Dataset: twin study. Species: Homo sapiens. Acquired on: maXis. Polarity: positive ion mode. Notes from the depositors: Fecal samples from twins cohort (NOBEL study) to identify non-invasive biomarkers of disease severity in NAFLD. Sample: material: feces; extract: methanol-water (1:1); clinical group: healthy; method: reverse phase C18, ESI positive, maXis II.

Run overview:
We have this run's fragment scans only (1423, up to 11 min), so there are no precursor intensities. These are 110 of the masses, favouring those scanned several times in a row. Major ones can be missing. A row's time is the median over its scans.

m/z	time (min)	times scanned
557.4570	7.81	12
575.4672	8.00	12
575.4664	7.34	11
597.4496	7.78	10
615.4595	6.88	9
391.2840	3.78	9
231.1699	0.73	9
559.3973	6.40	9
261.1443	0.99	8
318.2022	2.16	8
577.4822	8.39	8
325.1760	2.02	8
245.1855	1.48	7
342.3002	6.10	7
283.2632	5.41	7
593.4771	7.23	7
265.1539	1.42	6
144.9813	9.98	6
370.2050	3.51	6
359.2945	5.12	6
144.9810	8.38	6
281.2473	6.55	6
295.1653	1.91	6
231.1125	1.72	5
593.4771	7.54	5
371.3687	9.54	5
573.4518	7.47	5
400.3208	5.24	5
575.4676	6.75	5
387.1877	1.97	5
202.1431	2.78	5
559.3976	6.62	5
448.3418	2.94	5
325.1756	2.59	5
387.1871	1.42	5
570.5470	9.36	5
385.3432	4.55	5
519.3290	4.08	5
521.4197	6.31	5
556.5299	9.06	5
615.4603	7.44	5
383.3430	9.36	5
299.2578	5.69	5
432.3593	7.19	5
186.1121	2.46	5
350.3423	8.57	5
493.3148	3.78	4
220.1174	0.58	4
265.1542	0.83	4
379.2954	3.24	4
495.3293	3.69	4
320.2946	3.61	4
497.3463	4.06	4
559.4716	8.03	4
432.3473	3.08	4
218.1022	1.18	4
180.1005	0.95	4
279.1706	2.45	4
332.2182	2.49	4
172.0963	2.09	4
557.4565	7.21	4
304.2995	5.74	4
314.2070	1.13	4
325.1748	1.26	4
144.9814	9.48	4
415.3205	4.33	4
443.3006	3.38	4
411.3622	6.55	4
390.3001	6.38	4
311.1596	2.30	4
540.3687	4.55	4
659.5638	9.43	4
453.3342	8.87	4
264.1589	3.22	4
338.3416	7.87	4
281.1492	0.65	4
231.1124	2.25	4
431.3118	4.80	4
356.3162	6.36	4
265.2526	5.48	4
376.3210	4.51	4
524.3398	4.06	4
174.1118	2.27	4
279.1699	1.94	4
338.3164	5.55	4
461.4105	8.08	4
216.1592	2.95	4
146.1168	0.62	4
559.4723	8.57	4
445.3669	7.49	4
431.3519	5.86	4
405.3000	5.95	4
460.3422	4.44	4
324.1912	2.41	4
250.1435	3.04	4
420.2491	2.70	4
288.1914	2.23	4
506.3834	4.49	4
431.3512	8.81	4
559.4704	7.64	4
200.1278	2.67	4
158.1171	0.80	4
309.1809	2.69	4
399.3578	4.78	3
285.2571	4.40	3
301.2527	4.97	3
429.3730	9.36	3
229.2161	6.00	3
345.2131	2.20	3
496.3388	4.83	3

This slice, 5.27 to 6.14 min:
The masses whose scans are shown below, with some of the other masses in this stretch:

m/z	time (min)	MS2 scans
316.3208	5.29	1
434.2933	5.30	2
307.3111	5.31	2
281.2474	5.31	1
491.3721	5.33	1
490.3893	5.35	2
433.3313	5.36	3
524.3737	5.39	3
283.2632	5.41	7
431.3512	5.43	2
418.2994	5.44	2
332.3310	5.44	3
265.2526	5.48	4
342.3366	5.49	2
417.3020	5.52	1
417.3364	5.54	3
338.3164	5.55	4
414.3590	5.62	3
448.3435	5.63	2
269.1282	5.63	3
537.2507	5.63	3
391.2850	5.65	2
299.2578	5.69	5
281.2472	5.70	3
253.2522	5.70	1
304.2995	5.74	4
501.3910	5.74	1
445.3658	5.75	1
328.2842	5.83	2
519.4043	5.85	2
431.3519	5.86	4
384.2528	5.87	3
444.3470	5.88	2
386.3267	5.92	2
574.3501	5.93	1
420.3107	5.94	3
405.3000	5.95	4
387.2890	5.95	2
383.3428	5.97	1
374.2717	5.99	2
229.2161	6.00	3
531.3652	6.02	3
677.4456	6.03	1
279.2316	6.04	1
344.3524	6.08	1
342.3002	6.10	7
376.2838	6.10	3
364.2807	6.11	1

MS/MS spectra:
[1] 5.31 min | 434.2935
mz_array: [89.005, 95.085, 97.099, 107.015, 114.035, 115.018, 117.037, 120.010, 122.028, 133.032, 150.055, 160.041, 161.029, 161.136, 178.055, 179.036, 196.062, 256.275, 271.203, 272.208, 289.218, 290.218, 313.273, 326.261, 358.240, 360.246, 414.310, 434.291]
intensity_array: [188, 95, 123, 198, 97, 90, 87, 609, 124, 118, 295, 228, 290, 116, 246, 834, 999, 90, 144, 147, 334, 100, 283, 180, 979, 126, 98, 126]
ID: Tentatively CCCCCCCCCCCCCCCC(=O)NC(CSCC(O)CO)C(=O)O or a related isomer (C22H43NO5S, [M+H]+).
Peak assignments:
89.005 C3H5OS+
95.085 C7H11+
107.015 C3H7O2S+
117.037 C5H9OS+
120.010 C3H6NO2S+
133.032 C5H9O2S+
160.041 C6H10NO2S+
161.029 C9H7NS+•
179.036 C6H11O4S+
196.062 C6H14NO4S+
289.218 C16H33O2S+ (loss of C6H11NO3)
434.291 C22H44NO5S+ precursor

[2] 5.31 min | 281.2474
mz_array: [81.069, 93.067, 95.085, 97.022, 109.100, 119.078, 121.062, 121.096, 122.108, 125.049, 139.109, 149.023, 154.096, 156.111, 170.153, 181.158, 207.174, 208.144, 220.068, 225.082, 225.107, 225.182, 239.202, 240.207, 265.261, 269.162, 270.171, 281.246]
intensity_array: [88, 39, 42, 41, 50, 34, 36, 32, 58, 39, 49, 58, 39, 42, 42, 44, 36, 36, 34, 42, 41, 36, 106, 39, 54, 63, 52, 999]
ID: Ion formula probably C18H33O2+.

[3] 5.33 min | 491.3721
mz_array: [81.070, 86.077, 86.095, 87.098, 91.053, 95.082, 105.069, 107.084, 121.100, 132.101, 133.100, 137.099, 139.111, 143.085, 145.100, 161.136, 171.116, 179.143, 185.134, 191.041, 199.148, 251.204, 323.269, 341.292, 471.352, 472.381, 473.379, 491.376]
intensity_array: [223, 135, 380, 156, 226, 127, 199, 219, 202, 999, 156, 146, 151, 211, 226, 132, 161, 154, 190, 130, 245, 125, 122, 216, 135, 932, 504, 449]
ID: Small ions: 171.116 C13H15+, 145.100 C11H13+, 143.085 C11H11+, 139.111 C9H15O+, 133.100 C10H13+, 132.101 C6H14NO2+, 121.100 C9H13+, 105.069 C8H9+, 91.053 C7H7+, 81.070 C6H9+.

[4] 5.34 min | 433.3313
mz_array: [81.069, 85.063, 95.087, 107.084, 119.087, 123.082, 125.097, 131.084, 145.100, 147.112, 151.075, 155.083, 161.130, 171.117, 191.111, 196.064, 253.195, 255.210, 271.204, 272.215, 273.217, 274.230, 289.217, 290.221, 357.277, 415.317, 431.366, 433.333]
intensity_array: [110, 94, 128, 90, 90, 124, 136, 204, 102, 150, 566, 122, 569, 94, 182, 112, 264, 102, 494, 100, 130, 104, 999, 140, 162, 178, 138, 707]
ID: Small ions: 151.075 C9H11O2+, 147.112 C6H15N2O2+, 145.100 C11H13+, 131.084 C10H11+, 81.069 C6H9+.

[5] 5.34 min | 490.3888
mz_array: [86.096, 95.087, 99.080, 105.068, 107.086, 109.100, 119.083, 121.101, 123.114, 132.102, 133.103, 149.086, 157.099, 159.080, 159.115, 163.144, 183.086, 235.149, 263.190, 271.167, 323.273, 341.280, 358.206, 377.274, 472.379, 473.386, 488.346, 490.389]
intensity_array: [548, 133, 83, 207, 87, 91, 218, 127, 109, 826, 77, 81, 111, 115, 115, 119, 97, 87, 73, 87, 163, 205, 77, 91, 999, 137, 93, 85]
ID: Ion formula C30H52NO4+; adduct and structure open.

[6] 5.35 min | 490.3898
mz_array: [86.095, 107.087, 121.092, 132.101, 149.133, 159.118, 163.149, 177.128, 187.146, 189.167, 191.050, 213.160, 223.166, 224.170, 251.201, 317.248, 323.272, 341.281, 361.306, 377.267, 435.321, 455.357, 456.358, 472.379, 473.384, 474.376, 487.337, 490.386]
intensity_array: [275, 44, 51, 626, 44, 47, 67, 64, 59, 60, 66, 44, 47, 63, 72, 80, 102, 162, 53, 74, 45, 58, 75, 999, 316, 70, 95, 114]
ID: C30H52NO4+; most likely C30H51NO4 as [M+H]+. No structure assigned.

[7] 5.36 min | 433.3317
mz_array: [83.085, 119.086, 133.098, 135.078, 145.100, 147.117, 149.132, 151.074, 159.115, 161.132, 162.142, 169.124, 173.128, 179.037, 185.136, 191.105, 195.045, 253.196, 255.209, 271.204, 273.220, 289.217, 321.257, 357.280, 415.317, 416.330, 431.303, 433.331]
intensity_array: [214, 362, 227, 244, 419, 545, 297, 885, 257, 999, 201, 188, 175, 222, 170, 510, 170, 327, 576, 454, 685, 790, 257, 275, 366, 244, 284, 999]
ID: Ion formula probably C27H45O4+.
Ranked candidates for C27H44O4 [M+H]+:
Gitogenin, CC1CCC2(OC1)OC1CC3C4CCC5CC(O)C(O)CC5(C)C4CCC3(C)C1C2C (0.21)
CC1CCC2(OC1)OC1CC3C4CC(O)C5CCC(O)CC5(C)C4CCC3(C)C1C2C (0.06)
CC1CCC2(OC1)OC1CC3C4CCC5CCCC(O)(O)C5(C)C4CCC3(C)C1C2C (0.05)
CC1CCC2(OC1)OC1CC3C4CCC5C(O)C(O)CCC5(C)C4CCC3(C)C1C2C (0.04)
CC1CCC2(OC1)OC1CC3C4CCC5CC(O)(O)CCC5(C)C4CCC3(C)C1C2C (0.03)
other (0.61)
Peak assignments:
83.085 C6H11+
145.100 C11H13+
147.117 C11H15+
149.132 C11H17+
151.074 C9H11O2+
159.115 C12H15+
161.132 C12H17+
191.105 C12H15O2+
255.209 C19H27+ (loss of C8H18O4)
271.204 C19H27O+ (loss of C8H18O3)
273.220 C19H29O+ (loss of C8H16O3)
321.257 C24H33+
415.317 C27H43O3+ (loss of H2O)
433.331 C27H45O4+ precursor

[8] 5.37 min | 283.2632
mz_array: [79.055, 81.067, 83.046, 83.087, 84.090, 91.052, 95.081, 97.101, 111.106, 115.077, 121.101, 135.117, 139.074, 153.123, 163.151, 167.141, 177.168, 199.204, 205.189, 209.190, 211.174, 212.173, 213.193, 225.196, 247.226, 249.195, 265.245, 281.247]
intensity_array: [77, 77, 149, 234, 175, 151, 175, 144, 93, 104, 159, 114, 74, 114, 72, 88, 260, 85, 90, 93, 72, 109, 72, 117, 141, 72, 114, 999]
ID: Ion formula probably C18H35O2+.

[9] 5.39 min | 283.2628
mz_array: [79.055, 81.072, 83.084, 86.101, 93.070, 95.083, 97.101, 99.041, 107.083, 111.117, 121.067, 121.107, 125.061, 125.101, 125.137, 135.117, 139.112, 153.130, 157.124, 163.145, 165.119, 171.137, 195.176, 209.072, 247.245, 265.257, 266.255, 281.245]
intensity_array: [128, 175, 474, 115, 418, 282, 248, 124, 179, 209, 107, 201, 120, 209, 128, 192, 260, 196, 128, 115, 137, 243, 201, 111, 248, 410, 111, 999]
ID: Ion formula C18H35O2+; adduct and structure open.

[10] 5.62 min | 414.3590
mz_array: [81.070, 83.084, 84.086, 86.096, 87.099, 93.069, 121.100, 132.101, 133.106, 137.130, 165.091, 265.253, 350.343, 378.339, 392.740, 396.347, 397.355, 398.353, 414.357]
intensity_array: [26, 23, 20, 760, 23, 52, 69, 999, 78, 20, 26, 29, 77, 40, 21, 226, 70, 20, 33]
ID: Ion formula C24H48NO4+; adduct and structure open.
Peak assignments:
86.096 C5H12N+
93.069 C7H9+
121.100 C9H13+
132.101 C6H14NO2+
414.357 C24H48NO4+ precursor

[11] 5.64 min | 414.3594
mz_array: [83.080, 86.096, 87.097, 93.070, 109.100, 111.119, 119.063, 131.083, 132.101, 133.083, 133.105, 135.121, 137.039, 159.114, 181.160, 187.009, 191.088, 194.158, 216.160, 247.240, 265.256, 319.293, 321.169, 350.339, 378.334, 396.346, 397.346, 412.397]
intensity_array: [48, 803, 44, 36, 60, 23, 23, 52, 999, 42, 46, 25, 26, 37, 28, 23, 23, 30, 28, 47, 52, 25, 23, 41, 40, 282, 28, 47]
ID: Ion formula C24H48NO4+; adduct and structure open.
Peak assignments:
86.096 C5H12N+
109.100 C8H13+
132.101 C6H14NO2+
350.339 C23H44NO+ (loss of CH2O2 + H2O)
378.334 C24H44NO2+ (loss of 2 H2O)
396.346 C24H46NO3+ (loss of H2O)

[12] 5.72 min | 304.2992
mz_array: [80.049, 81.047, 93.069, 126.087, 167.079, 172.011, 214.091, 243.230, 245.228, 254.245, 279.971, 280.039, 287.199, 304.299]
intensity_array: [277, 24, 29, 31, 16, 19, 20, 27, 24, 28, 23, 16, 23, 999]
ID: Ion formula C21H38N+; adduct and structure open. Likely class: Pyridines and derivatives.
Peak assignments:
80.049 C5H6N+
93.069 C7H9+
304.299 C21H38N+ precursor

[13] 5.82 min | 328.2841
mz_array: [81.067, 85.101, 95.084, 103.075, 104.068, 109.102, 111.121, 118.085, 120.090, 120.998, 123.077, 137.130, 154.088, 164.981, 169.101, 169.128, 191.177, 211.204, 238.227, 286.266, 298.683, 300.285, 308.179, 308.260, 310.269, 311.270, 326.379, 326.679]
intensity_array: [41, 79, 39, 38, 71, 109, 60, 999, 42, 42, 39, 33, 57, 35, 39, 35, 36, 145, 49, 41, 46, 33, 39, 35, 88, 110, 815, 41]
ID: Tentatively Val-C14:0, CCCCCCCCCCCCCC(=O)NC(C(=O)O)C(C)C or a related isomer (C19H37NO3, [M+H]+).
Ranked candidates for C19H37NO3 [M+H]+:
Val-C14:0, CCCCCCCCCCCCCC(=O)NC(C(=O)O)C(C)C (0.14)
other (0.86)
Peak assignments:
85.101 C6H13+
118.085 C5H12NO2+
211.204 C14H27O+ (loss of C5H11NO2)

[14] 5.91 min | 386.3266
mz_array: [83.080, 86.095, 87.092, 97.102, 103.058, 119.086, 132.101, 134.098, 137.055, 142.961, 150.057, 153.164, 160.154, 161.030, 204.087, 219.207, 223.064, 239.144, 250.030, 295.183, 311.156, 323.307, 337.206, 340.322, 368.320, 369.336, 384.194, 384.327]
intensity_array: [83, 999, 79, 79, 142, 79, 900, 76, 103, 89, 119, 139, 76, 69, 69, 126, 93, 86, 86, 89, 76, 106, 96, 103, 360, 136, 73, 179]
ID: Ion formula C22H44NO4+; adduct and structure open.
Peak assignments:
86.095 C5H12N+
132.101 C6H14NO2+

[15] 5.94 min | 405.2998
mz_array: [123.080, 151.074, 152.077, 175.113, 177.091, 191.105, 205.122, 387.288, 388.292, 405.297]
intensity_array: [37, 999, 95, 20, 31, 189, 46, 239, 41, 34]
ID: Ion formula C25H41O4+; adduct and structure open.
Peak assignments:
151.074 C9H11O2+
191.105 C12H15O2+
387.288 C25H39O3+ (loss of H2O)
405.297 C25H41O4+ precursor

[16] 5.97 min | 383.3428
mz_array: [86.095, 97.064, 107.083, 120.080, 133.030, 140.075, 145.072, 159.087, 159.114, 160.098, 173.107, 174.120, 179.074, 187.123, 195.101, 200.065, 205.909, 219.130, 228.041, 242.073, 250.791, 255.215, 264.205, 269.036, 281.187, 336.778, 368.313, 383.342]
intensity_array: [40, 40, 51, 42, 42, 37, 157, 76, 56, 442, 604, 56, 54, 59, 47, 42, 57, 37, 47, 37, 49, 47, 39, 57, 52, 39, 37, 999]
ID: Small ions: 120.080 C8H10N+, 97.064 C6H9O+, 86.095 C5H12N+.

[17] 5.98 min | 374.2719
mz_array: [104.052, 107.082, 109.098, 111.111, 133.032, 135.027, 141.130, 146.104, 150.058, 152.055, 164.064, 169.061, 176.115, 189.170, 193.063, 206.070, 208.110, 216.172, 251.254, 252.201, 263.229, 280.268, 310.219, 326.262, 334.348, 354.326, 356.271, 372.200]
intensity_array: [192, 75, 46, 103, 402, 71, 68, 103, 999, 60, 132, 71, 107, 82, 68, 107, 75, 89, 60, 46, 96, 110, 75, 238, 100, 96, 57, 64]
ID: C20H40NO3S+; most likely C20H39NO3S as [M+H]+. No structure assigned. Likely class: Carboxylic acids and derivatives.
Ranked candidates for C20H39NO3S [M+H]+:
4-methylsulfanyl-2-(pentadecanoylamino)butanoic acid, CCCCCCCCCCCCCCC(=O)NC(CCSC)C(=O)O (in silico) (0.09)
other (0.91)
Peak assignments:
104.052 C4H10NS+
133.032 C5H9O2S+
150.058 C5H12NO2S+
164.064 C10H12S+•
310.219 C18H32NOS+

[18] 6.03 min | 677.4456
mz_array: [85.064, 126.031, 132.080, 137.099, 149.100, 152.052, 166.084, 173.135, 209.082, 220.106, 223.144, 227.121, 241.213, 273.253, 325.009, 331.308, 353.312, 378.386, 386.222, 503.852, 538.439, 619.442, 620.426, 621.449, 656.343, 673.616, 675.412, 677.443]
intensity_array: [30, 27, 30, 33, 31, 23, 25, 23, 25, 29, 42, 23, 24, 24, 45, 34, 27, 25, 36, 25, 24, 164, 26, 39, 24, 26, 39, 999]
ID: Small ions: 132.080 C9H10N+, 85.064 C5H9O+.

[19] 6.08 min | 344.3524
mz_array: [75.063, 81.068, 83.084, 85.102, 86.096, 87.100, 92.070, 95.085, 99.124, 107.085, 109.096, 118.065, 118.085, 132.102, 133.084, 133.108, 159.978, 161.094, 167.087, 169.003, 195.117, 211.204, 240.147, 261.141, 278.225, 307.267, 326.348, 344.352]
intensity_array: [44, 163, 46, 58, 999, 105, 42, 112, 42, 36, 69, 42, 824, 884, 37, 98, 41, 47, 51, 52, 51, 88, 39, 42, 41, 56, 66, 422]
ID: Candidate ion formulas, none certain: C21H46NO2+ 0.71. The first would be C21H45NO2 as [M+H]+. Under C21H46NO2+: fragments: 132.102 C6H14NO2+, 118.085 C5H12NO2+, 95.085 C7H11+, 92.070 C3H10NO2+, 86.096 C5H12N+, 83.084 C6H11+.

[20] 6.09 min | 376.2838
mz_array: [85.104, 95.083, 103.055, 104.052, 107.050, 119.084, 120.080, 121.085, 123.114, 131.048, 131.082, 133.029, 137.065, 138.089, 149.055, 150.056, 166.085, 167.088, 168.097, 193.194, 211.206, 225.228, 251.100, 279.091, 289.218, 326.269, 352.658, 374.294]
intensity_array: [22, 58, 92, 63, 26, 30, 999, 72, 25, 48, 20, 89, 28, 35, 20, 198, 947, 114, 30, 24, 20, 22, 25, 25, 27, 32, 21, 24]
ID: C23H38NO3+; most likely C23H37NO3 as [M+H]+. No structure assigned. Likely class: Carboxylic acids and derivatives.
Ranked candidates for C23H37NO3 [M+H]+:
N-Tetradecanoylphenylalanine, CCCCCCCCCCCCCC(=O)NC(Cc1ccccc1)C(=O)O (0.33)
other (0.67)
Peak assignments:
120.080 C8H10N+
131.048 C9H7O+
166.085 C9H12NO2+

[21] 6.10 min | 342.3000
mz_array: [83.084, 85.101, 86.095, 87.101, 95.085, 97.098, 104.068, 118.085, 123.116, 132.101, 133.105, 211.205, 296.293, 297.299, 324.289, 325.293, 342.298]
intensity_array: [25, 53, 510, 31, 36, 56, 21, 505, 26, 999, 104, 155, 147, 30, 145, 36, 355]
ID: C20H40NO3+; most likely C20H39NO3 as [M+H]+. No structure assigned. Likely class: Carboxylic acids and derivatives.
Peak assignments:
85.101 C6H13+
86.095 C5H12N+
118.085 C5H12NO2+
132.101 C6H14NO2+
211.205 C14H27O+ (loss of C6H13NO2)
296.293 C19H38NO+ (loss of CH2O2)
324.289 C20H38NO2+ (loss of H2O)
342.298 C20H40NO3+ precursor

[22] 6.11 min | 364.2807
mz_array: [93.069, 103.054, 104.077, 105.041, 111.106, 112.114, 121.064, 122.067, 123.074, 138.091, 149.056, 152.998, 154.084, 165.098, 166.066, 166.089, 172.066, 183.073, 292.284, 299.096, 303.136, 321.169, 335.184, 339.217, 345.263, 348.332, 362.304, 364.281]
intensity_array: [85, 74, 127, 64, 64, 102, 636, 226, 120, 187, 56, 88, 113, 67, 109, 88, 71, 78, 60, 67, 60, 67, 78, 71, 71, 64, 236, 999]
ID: Comes out with scan 21, and the two masses fit one molecule, C20H39NO3, as [M+H]+ there and [M+Na]+ here. That would make the ion C20H39NNaO3+.

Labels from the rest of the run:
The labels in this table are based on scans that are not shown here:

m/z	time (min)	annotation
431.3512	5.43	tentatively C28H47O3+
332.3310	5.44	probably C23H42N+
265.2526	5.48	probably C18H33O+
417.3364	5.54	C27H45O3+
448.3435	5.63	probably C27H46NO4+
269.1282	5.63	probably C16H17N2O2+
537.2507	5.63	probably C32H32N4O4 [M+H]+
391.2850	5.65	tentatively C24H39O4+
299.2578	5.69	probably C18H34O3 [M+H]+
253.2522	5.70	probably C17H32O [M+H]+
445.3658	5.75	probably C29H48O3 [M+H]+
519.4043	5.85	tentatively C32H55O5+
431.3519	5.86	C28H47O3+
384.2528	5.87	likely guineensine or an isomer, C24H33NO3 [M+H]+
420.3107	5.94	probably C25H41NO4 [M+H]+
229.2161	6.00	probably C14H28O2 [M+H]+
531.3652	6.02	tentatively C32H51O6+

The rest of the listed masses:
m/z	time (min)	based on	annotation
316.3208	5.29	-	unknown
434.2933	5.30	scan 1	tentatively CCCCCCCCCCCCCCCC(=O)NC(CSCC(O)CO)C(=O)O or an isomer, C22H43NO5S [M+H]+
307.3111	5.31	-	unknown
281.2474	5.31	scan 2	tentatively C18H33O2+
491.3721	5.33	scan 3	unknown
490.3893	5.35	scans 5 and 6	probably C30H51NO4 [M+H]+
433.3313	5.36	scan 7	tentatively C27H45O4+
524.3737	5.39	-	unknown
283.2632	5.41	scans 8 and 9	tentatively C18H35O2+
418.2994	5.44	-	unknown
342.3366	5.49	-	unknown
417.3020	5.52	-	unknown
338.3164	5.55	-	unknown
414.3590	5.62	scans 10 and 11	C24H48NO4+
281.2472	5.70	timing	probably [M+H-H2O]+ of the molecule that gives 299.2578 (C18H34O3)
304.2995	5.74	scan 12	C21H38N+
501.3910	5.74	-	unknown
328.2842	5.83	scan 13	tentatively Val-C14:0 or an isomer, C19H37NO3 [M+H]+
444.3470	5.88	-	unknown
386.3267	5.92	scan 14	C22H44NO4+
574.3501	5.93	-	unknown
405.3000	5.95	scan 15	C25H41O4+
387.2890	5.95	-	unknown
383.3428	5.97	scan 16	unknown
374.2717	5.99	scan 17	probably C20H39NO3S [M+H]+
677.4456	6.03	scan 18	unknown
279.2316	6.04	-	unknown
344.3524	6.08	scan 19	unknown
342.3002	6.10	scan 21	probably C20H39NO3 [M+H]+
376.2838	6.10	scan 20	probably C23H37NO3 [M+H]+
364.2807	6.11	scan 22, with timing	probably [M+Na]+ of the molecule that gives 342.3002 (C20H39NO3)

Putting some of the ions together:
- At 5.69 min, 2 masses probably come from one molecule, C18H34O3: 299.2578 [M+H]+ and 281.2472 [M+H-H2O]+.
- At 6.10 min, 2 masses probably come from one molecule, C20H39NO3: 342.3002 [M+H]+ and 364.2807 [M+Na]+.